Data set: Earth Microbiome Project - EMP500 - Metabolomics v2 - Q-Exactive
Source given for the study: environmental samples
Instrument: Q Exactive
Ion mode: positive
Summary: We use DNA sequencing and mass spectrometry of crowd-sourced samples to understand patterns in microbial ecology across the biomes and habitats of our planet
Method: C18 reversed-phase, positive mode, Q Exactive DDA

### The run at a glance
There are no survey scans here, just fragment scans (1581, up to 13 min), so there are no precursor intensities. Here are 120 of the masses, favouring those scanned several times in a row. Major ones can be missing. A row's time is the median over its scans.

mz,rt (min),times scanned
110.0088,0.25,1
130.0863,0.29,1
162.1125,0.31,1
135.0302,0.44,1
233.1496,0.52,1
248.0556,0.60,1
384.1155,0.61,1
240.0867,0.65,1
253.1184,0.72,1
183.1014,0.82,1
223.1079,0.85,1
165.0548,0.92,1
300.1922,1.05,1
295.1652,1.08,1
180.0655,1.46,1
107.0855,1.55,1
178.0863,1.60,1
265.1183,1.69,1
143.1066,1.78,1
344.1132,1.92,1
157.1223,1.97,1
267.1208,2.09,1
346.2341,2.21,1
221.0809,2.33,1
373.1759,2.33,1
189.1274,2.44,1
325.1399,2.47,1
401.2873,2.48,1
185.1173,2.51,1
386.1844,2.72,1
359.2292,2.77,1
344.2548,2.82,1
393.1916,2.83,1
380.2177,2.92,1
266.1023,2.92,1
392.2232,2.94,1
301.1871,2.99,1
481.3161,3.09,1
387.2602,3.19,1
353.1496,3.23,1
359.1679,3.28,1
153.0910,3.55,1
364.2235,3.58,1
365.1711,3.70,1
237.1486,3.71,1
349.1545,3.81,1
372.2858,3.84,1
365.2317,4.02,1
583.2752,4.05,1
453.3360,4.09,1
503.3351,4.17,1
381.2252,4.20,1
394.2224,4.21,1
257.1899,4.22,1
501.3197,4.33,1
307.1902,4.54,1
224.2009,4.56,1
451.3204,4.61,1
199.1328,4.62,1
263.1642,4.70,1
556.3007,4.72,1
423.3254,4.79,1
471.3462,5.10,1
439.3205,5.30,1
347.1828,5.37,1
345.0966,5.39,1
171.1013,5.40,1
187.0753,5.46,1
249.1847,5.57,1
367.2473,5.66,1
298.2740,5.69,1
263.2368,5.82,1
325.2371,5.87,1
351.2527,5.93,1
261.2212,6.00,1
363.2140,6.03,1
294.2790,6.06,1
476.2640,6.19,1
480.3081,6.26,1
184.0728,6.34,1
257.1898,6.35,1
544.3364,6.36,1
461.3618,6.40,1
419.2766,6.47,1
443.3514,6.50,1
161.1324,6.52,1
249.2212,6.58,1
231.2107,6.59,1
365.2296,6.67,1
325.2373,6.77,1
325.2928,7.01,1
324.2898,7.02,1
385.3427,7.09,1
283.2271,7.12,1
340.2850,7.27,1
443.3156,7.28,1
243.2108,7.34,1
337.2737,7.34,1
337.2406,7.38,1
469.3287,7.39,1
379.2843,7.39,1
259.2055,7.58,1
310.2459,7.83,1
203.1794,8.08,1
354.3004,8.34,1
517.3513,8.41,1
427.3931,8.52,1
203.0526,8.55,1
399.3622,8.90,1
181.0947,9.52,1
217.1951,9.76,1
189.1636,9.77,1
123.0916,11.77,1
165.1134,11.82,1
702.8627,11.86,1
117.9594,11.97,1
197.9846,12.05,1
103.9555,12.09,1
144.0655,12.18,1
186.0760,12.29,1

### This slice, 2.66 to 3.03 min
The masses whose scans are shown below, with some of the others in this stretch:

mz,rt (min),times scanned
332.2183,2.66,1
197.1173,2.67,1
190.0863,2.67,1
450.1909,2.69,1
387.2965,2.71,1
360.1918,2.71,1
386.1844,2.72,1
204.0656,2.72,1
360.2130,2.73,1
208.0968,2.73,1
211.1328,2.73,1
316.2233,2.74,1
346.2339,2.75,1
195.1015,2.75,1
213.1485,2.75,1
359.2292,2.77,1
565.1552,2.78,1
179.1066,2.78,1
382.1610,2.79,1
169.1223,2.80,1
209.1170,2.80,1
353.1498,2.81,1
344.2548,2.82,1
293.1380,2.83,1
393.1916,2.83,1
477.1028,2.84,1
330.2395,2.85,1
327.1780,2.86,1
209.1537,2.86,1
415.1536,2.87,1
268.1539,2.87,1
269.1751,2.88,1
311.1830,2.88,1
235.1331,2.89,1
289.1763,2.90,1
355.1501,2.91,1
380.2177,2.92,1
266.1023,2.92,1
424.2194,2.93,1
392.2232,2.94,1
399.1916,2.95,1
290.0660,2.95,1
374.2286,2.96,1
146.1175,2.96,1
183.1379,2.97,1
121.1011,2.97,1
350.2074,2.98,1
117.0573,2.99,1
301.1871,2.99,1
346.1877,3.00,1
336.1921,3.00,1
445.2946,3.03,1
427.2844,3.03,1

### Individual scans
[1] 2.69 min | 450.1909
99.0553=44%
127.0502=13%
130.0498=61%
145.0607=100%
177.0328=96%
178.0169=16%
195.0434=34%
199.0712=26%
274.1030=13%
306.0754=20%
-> Ion C18H32N3O8S+, likely [M+H]+ of C18H31N3O8S; structure open. Likely class: Carboxylic acids and derivatives.
Assigned peaks: 99.0553 C4H7N2O+ | 127.0502 C5H7N2O2+ | 130.0498 C5H8NO3+ | 145.0607 C5H9N2O3+ | 178.0169 C5H8NO4S+ | 199.0712 C8H11N2O4+ | 274.1030 C10H16N3O6+ | 306.0754 C10H16N3O6S+

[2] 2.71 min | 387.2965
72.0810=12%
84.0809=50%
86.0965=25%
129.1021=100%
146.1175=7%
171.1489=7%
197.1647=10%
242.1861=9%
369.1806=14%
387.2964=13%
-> Ion C19H39N4O4+, likely [M+H]+ of C19H38N4O4; structure open. Likely class: Polypeptides.
Assigned peaks: 72.0810 C4H10N+ | 84.0809 C5H10N+ | 86.0965 C5H12N+ | 129.1021 C6H13N2O+ | 146.1175 C7H16NO2+ | 171.1489 C9H19N2O+ | 197.1647 C11H21N2O+ | 242.1861 C12H24N3O2+ | 387.2964 C19H39N4O4+ precursor

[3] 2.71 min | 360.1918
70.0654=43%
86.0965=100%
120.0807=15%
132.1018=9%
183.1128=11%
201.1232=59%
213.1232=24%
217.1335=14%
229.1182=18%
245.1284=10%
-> [M+H]+ of C19H25N3O4; a weak lead is Phe-Pro-Pro, NC(Cc1ccccc1)C(=O)N1CCCC1C(=O)N1CCCC1C(=O)O or something close to it. Likely class: Polypeptides. This scan alone may not settle the call.
Assigned peaks: 70.0654 C4H8N+ | 86.0965 C5H12N+ | 120.0807 C8H10N+ | 132.1018 C6H14NO2+ | 183.1128 C9H15N2O2+ | 201.1232 C9H17N2O3+ | 213.1232 C10H17N2O3+ | 217.1335 C13H17N2O+ | 229.1182 C10H17N2O4+ | 245.1284 C14H17N2O2+

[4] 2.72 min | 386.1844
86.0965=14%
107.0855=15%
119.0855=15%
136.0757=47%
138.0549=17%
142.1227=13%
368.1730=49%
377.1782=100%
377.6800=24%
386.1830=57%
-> Neutral losses: H2O to 368.1730. Small ions: 142.1227 C8H16NO+, 138.0549 C7H8NO2+, 136.0757 C8H10NO+, 119.0855 C9H11+, 107.0855 C8H11+, 86.0965 C5H12N+. Often a marker: 136.0757 (tyrosine immonium); isomers are possible.

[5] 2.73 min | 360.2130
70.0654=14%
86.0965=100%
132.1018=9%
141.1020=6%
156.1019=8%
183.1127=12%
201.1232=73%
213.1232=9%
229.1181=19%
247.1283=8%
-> Ion C16H30N3O6+, likely [M+H]+ of C16H29N3O6; structure open.
Assigned peaks: 70.0654 C4H8N+ | 86.0965 C5H12N+ | 132.1018 C6H14NO2+ | 141.1020 C7H13N2O+ | 156.1019 C8H14NO2+ | 183.1127 C9H15N2O2+ | 201.1232 C9H17N2O3+ | 213.1232 C10H17N2O3+ | 229.1181 C10H17N2O4+ | 247.1283 C10H19N2O5+
Structure candidates for C16H29N3O6 [M+H]+, most likely first: Ile-Asp-Ile, CCC(C)C(N)C(=O)NC(CC(=O)O)C(=O)NC(C(=O)O)C(C)CC, p=0.13 | Leu-Asp-Ile, CCC(C)C(NC(=O)C(CC(=O)O)NC(=O)C(N)CC(C)C)C(=O)O, p=0.08 | Ile-Asp-Leu, CCC(C)C(N)C(=O)NC(CC(=O)O)C(=O)NC(CC(C)C)C(=O)O, p=0.06 | Leu-Asp-Leu, CC(C)CC(N)C(=O)NC(CC(=O)O)C(=O)NC(CC(C)C)C(=O)O, p=0.06 | other, p=0.67

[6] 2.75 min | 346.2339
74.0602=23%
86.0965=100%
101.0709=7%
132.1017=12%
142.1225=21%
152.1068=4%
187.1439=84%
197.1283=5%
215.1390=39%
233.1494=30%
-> Ion C16H32N3O5+, likely [M+H]+ of C16H31N3O5; structure open. Likely class: Polypeptides.
Assigned peaks: 74.0602 C3H8NO+ | 86.0965 C5H12N+ | 101.0709 C4H9N2O+ | 132.1017 C6H14NO2+ | 142.1225 C8H16NO+ | 152.1068 C9H14NO+ | 187.1439 C9H19N2O2+ | 197.1283 C10H17N2O2+ | 215.1390 C10H19N2O3+ | 233.1494 C10H21N2O4+
Structure candidates for C16H31N3O5 [M+H]+, most likely first: Thr-Ile-Ile, CCC(C)C(NC(=O)C(NC(=O)C(N)C(C)O)C(C)CC)C(=O)O, p=0.13 | Thr-Ile-Leu, CCC(C)C(NC(=O)C(N)C(C)O)C(=O)NC(CC(C)C)C(=O)O, p=0.07 | Thr-Leu-Ile, CCC(C)C(NC(=O)C(CC(C)C)NC(=O)C(N)C(C)O)C(=O)O, p=0.05 | other, p=0.75

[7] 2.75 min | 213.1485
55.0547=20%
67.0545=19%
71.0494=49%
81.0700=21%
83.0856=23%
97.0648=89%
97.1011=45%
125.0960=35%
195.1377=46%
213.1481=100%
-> Neutral losses: H2O to 195.1377. Small ions: 125.0960 C8H13O+, 97.1011 C7H13+, 97.0648 C6H9O+, 83.0856 C6H11+, 81.0700 C6H9+, 71.0494 C4H7O+, 67.0545 C5H7+, 55.0547 C4H7+.

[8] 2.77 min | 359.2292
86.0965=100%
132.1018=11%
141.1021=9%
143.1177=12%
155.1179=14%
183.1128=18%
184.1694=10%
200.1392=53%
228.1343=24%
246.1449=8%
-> [M+H]+ of C16H30N4O5; a weak lead is Leu-Asn-Ile, CCC(C)C(NC(=O)C(CC(N)=O)NC(=O)C(N)CC(C)C)C(=O)O or something close to it.
Assigned peaks: 86.0965 C5H12N+ | 132.1018 C6H14NO2+ | 141.1021 C7H13N2O+ | 143.1177 C7H15N2O+ | 155.1179 C8H15N2O+ | 183.1128 C9H15N2O2+ | 184.1694 C11H22NO+ | 200.1392 C9H18N3O2+ | 228.1343 C10H18N3O3+ | 246.1449 C10H20N3O4+
Structure candidates for C16H30N4O5 [M+H]+, most likely first: Leu-Asn-Ile, CCC(C)C(NC(=O)C(CC(N)=O)NC(=O)C(N)CC(C)C)C(=O)O, p=0.15 | Ile-Asn-Ile, CCC(C)C(N)C(=O)NC(CC(N)=O)C(=O)NC(C(=O)O)C(C)CC, p=0.12 | Ile-Asn-Leu, CCC(C)C(N)C(=O)NC(CC(N)=O)C(=O)NC(CC(C)C)C(=O)O, p=0.07 | Leu-Asn-Leu, CC(C)CC(N)C(=O)NC(CC(N)=O)C(=O)NC(CC(C)C)C(=O)O, p=0.06 | other, p=0.60

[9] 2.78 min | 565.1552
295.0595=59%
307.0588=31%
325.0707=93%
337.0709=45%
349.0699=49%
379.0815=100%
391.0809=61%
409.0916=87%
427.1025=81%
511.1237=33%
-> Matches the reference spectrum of Isoschaftoside. Formula C26H28O14, ion [M+H]+, structure O=c1cc(-c2ccc(O)cc2)oc2c(C3OC(CO)C(O)C(O)C3O)c(O)c(C3OCC(O)C(O)C3O)c(O)c12. Alternative with the same formula: Schaftoside (O=c1cc(-c2ccc(O)cc2)oc2c(C3OCC(O)C(O)C3O)c(O)c(C3OC(CO)C(O)C(O)C3O)c(O)c12). Belongs to Phenylpropanoids and polyketides > Flavonoids.
Assigned peaks: 295.0595 C17H11O5+ | 325.0707 C18H13O6+ | 337.0709 C19H13O6+ | 427.1025 C22H19O9+ | 511.1237 C26H23O11+

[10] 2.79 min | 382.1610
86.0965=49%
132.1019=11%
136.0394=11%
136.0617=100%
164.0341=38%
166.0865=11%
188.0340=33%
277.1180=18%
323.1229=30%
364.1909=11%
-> Small ions: 166.0865 C9H12NO2+, 136.0617 C5H6N5+, 132.1019 C6H14NO2+, 86.0965 C5H12N+. Often a marker: 136.0617 (protonated adenine), 86.0965 (leucine or isoleucine immonium); isomers are possible.

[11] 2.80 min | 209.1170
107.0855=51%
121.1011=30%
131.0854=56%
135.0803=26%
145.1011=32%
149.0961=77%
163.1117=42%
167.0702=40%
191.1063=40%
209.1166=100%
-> [M+H-H2O]+ of C12H18O4; a weak lead is 12-hydroxyjasmonic acid, O=C(O)CC1CCC(=O)C1CC=CCCO or something close to it.
Assigned peaks: 107.0855 C8H11+ | 131.0854 C10H11+ | 135.0803 C9H11O+ | 145.1011 C11H13+ | 149.0961 C10H13O+ | 163.1117 C11H15O+ | 167.0702 C9H11O3+ | 191.1063 C12H15O2+ | 209.1166 C12H17O3+ precursor
Structure candidates for C12H18O4 [M+H-H2O]+, most likely first: 12-hydroxyjasmonic acid, O=C(O)CC1CCC(=O)C1CC=CCCO, p=0.17 | 4'-hydroxyjasmonic acid, CC(O)C=CCC1C(=O)CCC1CC(=O)O, p=0.06 | other, p=0.77

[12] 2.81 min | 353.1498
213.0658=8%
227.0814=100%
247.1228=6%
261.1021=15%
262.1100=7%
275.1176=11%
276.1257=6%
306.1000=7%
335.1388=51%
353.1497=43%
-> Ion C20H21N2O4+, likely [M+H]+ of C20H20N2O4; structure open.
Assigned peaks: 213.0658 C12H9N2O2+ | 227.0814 C13H11N2O2+ | 247.1228 C17H15N2+ | 261.1021 C17H13N2O+ | 275.1176 C18H15N2O+ | 335.1388 C20H19N2O3+ | 353.1497 C20H21N2O4+ precursor

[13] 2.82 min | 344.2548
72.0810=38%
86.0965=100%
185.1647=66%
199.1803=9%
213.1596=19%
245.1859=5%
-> Ion C17H34N3O4+, likely [M+H]+ of C17H33N3O4; structure open. Likely class: Polypeptides.
Assigned peaks: 72.0810 C4H10N+ | 86.0965 C5H12N+ | 185.1647 C10H21N2O+ | 199.1803 C11H23N2O+ | 213.1596 C11H21N2O2+ | 245.1859 C12H25N2O3+
Structure candidates for C17H33N3O4 [M+H]+, most likely first: Val-Ile-Ile, CCC(C)C(NC(=O)C(NC(=O)C(N)C(C)C)C(C)CC)C(=O)O, p=0.06 | Val-Ile-Leu, CCC(C)C(NC(=O)C(N)C(C)C)C(=O)NC(CC(C)C)C(=O)O, p=0.04 | Val-Leu-Ile, CCC(C)C(NC(=O)C(CC(C)C)NC(=O)C(N)C(C)C)C(=O)O, p=0.03 | other, p=0.87

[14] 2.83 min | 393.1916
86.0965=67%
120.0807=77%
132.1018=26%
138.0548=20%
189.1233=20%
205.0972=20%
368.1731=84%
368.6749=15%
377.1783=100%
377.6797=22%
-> Small ions: 138.0548 C7H8NO2+, 132.1018 C6H14NO2+, 120.0807 C8H10N+, 86.0965 C5H12N+. Often a marker: 120.0807 (phenylalanine immonium), 86.0965 (leucine or isoleucine immonium); isomers are possible.

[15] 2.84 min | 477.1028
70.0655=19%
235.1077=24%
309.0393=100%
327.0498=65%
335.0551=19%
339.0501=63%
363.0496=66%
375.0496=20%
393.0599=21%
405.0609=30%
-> Small ions: 70.0655 C4H8N+. Often a marker: 70.0655 (proline immonium); isomers are possible.

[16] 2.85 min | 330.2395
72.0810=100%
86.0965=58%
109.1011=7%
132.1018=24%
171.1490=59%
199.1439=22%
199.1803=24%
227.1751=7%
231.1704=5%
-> Ion C16H32N3O4+, likely [M+H]+ of C16H31N3O4; structure open.
Assigned peaks: 72.0810 C4H10N+ | 86.0965 C5H12N+ | 109.1011 C8H13+ | 132.1018 C6H14NO2+ | 171.1490 C9H19N2O+ | 199.1439 C10H19N2O2+ | 199.1803 C11H23N2O+ | 227.1751 C12H23N2O2+ | 231.1704 C11H23N2O3+

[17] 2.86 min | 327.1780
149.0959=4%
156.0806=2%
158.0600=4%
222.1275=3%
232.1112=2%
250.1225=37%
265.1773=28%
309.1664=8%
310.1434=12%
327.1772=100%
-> Best ion formula, uncertain: C16H24N4NaO2+. This ion alone may not settle the call.

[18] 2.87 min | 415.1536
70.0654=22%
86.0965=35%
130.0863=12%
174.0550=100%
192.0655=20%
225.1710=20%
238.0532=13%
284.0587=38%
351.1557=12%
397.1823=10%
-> Small ions: 130.0863 C6H12NO2+, 86.0965 C5H12N+, 70.0654 C4H8N+. Often a marker: 86.0965 (leucine or isoleucine immonium), 70.0654 (proline immonium); isomers are possible.

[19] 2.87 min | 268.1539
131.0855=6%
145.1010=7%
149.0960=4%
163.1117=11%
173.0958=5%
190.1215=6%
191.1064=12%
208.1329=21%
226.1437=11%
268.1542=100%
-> Best ion formula, uncertain: C14H22NO4+.
Assigned peaks: 131.0855 C10H11+ | 145.1010 C11H13+ | 149.0960 C10H13O+ | 163.1117 C11H15O+ | 173.0958 C12H13O+ | 191.1064 C12H15O2+ | 208.1329 C12H18NO2+ | 226.1437 C12H20NO3+ | 268.1542 C14H22NO4+ precursor

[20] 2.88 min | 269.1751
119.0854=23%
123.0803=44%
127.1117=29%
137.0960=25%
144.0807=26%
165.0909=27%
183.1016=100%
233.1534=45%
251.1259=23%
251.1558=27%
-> Neutral losses: 2 H2O to 233.1534. Small ions: 144.0807 C10H10N+, 137.0960 C9H13O+, 127.1117 C8H15O+, 123.0803 C8H11O+, 119.0854 C9H11+. Formula candidates: C15H25O4+ 0.41. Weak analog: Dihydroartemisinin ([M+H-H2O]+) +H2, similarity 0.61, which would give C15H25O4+.

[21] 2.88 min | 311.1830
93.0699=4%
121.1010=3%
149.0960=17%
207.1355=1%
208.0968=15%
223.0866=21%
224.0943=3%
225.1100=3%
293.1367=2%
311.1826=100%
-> Best ion formula, uncertain: C15H28NaO5+. This scan alone may not settle the call.

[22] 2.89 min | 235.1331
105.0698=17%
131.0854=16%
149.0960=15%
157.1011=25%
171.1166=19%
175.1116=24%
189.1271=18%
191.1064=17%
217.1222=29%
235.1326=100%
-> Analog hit: Dihydroartemisinin | CC1CCC2C(C)C(O)OC3OC4(C)CCC1C32OO4 | [M+H-2H2O]+ | delta -14.0157 | -CH2. That gives C14H19O3+. The scaffold is a hypothesis.
Assigned peaks: 105.0698 C8H9+ | 131.0854 C10H11+ | 149.0960 C10H13O+ | 157.1011 C12H13+ | 171.1166 C13H15+ | 175.1116 C12H15O+ | 189.1271 C13H17O+ | 191.1064 C12H15O2+ | 217.1222 C14H17O2+ | 235.1326 C14H19O3+ precursor

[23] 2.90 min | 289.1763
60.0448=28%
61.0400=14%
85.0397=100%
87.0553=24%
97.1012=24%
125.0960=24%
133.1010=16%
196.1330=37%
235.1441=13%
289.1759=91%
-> Best ion formula, uncertain: C13H25N2O5+. Likely class: Carboxylic acids and derivatives. This scan alone may not settle the call.
Assigned peaks: 60.0448 C2H6NO+ | 85.0397 C3H5N2O+ | 87.0553 C3H7N2O+ | 97.1012 C7H13+ | 125.0960 C8H13O+ | 196.1330 C11H18NO2+ | 235.1441 C13H19N2O2+ | 289.1759 C13H25N2O5+ precursor

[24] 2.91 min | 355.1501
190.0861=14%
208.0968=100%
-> Ion C16H23N2O7+, likely [M+H]+ of C16H22N2O7; structure open. Likely class: Carboxylic acids and derivatives.
Assigned peaks: 190.0861 C11H12NO2+ | 208.0968 C11H14NO3+
Structure candidates for C16H22N2O7 [M+H]+, most likely first: CC(C)C(Nc1cc(C(=O)O)ccc1O)C(=O)NC(C(=O)O)C(C)O (in silico), p=0.18 | other, p=0.82

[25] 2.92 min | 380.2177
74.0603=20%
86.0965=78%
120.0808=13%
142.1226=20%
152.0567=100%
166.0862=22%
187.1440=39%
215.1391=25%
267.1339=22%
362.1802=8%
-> Composition C19H30N3O5+; not identified further. Likely class: Polypeptides.
Assigned peaks: 74.0603 C3H8NO+ | 86.0965 C5H12N+ | 120.0808 C8H10N+ | 142.1226 C8H16NO+ | 166.0862 C9H12NO2+ | 187.1440 C9H19N2O2+ | 215.1391 C10H19N2O3+ | 267.1339 C13H19N2O4+

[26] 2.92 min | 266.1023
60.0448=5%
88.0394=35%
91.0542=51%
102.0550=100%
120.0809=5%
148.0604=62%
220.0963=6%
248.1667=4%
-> Ion C13H16NO5+, likely [M+H]+ of C13H15NO5; structure open. Likely class: Carboxylic acids and derivatives.
Assigned peaks: 60.0448 C2H6NO+ | 88.0394 C3H6NO2+ | 91.0542 C7H7+ | 102.0550 C4H8NO2+ | 120.0809 C8H10N+ | 148.0604 C5H10NO4+ | 220.0963 C12H14NO3+

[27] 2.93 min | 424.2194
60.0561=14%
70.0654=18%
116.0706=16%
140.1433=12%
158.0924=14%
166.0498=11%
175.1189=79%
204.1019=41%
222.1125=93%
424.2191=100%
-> Ion C19H30N5O6+, likely [M+H]+ of C19H29N5O6; structure open. Likely class: Carboxylic acids and derivatives.
Assigned peaks: 70.0654 C4H8N+ | 116.0706 C5H10NO2+ | 140.1433 C9H18N+ | 158.0924 C6H12N3O2+ | 166.0498 C8H8NO3+ | 175.1189 C6H15N4O2+ | 204.1019 C12H14NO2+ | 222.1125 C12H16NO3+ | 424.2191 C19H30N5O6+ precursor

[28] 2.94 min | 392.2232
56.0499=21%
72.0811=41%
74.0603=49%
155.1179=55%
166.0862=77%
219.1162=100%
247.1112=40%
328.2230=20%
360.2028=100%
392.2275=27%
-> Small ions: 166.0862 C9H12NO2+, 155.1179 C8H15N2O+, 74.0603 C3H8NO+, 72.0811 C4H10N+, 56.0499 C3H6N+.

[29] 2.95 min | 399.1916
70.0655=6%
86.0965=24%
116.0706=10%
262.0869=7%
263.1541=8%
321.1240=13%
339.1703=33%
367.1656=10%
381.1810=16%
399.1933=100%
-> Best ion formula, uncertain: C22H27N2O5+.
Assigned peaks: 70.0655 C4H8N+ | 86.0965 C5H12N+ | 116.0706 C5H10NO2+ | 263.1541 C18H19N2+ | 321.1240 C19H17N2O3+ | 339.1703 C20H23N2O3+ | 367.1656 C21H23N2O4+ | 381.1810 C22H25N2O4+ | 399.1933 C22H27N2O5+ precursor

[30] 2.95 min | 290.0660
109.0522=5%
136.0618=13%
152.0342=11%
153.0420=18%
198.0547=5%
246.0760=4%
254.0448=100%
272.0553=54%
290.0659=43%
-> Ion C14H12NO6+, likely [M+H]+ of C14H11NO6; structure open. Likely class: Benzene and substituted derivatives.
Assigned peaks: 152.0342 C7H6NO3+ | 153.0420 C7H7NO3+• | 198.0547 C12H8NO2+ | 246.0760 C13H12NO4+ | 254.0448 C14H8NO4+ | 272.0553 C14H10NO5+ | 290.0659 C14H12NO6+ precursor
Structure candidates for C14H11NO6 [M+H]+, most likely first: 5-(3-carboxy-4-hydroxyanilino)-2-hydroxybenzoic acid, O=C(O)c1cc(Nc2ccc(O)c(C(=O)O)c2)ccc1O, p=0.18 | other, p=0.82

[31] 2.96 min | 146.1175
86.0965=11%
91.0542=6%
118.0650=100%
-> Composition C7H16NO2+; not identified further. Some main peaks are unassigned, so the spectrum may be mixed.

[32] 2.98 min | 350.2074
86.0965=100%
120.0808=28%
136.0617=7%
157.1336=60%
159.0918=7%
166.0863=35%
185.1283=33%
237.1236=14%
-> [M+H]+ of C18H27N3O4; probably Ile-Ala-Phe, CCC(C)C(N)C(=O)NC(C)C(=O)NC(Cc1ccccc1)C(=O)O or a near isomer. Likely class: Polypeptides.
Assigned peaks: 86.0965 C5H12N+ | 120.0808 C8H10N+ | 157.1336 C8H17N2O+ | 159.0918 C10H11N2+ | 166.0863 C9H12NO2+ | 185.1283 C9H17N2O2+ | 237.1236 C12H17N2O3+

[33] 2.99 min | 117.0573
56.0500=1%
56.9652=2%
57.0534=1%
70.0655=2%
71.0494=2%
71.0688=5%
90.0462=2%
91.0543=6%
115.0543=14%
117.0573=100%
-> Neutral losses: HCN to 90.0462. Small ions: 56.0500 C3H6N+.

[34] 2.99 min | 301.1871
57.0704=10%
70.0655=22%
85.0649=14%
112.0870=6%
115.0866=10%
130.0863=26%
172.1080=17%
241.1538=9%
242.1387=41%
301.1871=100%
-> Ion C13H25N4O4+, likely [M+H]+ of C13H24N4O4; structure open. Likely class: Carboxylic acids and derivatives.
Assigned peaks: 57.0704 C4H9+ | 70.0655 C4H8N+ | 85.0649 C5H9O+ | 112.0870 C5H10N3+ | 115.0866 C5H11N2O+ | 130.0863 C6H12NO2+ | 172.1080 C7H14N3O2+ | 241.1538 C12H21N2O3+ | 242.1387 C12H20NO4+ | 301.1871 C13H25N4O4+ precursor

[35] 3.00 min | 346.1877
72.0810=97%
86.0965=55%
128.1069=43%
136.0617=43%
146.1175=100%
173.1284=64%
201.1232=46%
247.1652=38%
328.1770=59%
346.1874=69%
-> Best ion formula, uncertain: C17H24N5O3+. This ion alone may not settle the call.
Assigned peaks: 72.0810 C4H10N+ | 86.0965 C5H12N+ | 128.1069 C7H14NO+ | 136.0617 C5H6N5+ | 146.1175 C7H16NO2+ | 173.1284 C8H17N2O2+ | 201.1232 C9H17N2O3+ | 328.1770 C17H22N5O2+ | 346.1874 C17H24N5O3+ precursor

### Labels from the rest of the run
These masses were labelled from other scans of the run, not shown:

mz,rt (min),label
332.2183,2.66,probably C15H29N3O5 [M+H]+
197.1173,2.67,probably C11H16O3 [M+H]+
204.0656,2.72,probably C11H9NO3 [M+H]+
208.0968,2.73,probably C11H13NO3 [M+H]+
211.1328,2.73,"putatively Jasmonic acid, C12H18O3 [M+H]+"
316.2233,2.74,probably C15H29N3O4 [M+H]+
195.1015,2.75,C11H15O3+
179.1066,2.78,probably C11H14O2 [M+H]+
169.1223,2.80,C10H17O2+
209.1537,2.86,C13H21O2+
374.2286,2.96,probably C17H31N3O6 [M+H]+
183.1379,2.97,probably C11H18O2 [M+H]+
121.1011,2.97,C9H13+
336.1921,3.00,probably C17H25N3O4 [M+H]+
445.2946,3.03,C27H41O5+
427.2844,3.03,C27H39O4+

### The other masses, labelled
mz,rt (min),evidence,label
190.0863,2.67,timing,probably [M+H-H2O]+ of the molecule that gives 208.0968 (C11H13NO3)
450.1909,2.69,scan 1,probably C18H31N3O8S [M+H]+
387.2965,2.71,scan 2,probably C19H38N4O4 [M+H]+
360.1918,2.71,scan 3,"tentatively Phe-Pro-Pro or an isomer, C19H25N3O4 [M+H]+"
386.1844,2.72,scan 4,no label
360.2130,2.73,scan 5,probably C16H29N3O6 [M+H]+
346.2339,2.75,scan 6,probably C16H31N3O5 [M+H]+
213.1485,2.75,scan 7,no label
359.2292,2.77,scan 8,"tentatively Leu-Asn-Ile or an isomer, C16H30N4O5 [M+H]+"
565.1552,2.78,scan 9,"putatively Isoschaftoside or an isomer, C26H28O14 [M+H]+"
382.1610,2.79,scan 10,no label
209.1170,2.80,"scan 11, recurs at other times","tentatively 12-hydroxyjasmonic acid or an isomer, C12H18O4 [M+H-H2O]+ (perhaps background, or a peak's tail)"
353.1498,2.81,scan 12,probably C20H20N2O4 [M+H]+
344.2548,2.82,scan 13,probably C17H33N3O4 [M+H]+
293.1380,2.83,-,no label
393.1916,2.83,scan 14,no label
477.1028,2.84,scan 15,no label
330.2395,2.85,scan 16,probably C16H31N3O4 [M+H]+
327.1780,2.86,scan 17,tentatively C16H24N4NaO2+
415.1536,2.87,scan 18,no label
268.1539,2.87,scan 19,tentatively C14H22NO4+
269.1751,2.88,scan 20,no label
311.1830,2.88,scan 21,tentatively C15H28NaO5+
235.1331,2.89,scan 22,C14H19O3+
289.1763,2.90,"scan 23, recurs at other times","tentatively C13H25N2O5+ (perhaps background, or a peak's tail)"
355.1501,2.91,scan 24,probably C16H22N2O7 [M+H]+
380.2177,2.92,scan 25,C19H30N3O5+
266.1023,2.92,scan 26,probably C13H15NO5 [M+H]+
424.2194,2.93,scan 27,probably C19H29N5O6 [M+H]+
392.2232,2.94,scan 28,no label
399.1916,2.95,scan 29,tentatively C22H27N2O5+
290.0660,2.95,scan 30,probably C14H11NO6 [M+H]+
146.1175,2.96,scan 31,probably C7H16NO2+ (the spectrum may be mixed)
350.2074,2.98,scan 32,"likely Ile-Ala-Phe or an isomer, C18H27N3O4 [M+H]+"
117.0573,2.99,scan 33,no label
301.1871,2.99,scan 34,probably C13H24N4O4 [M+H]+
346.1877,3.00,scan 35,tentatively C17H24N5O3+

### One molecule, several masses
- At 2.73 min, 2 masses probably come from one molecule, C11H13NO3: 208.0968 [M+H]+ and 190.0863 [M+H-H2O]+.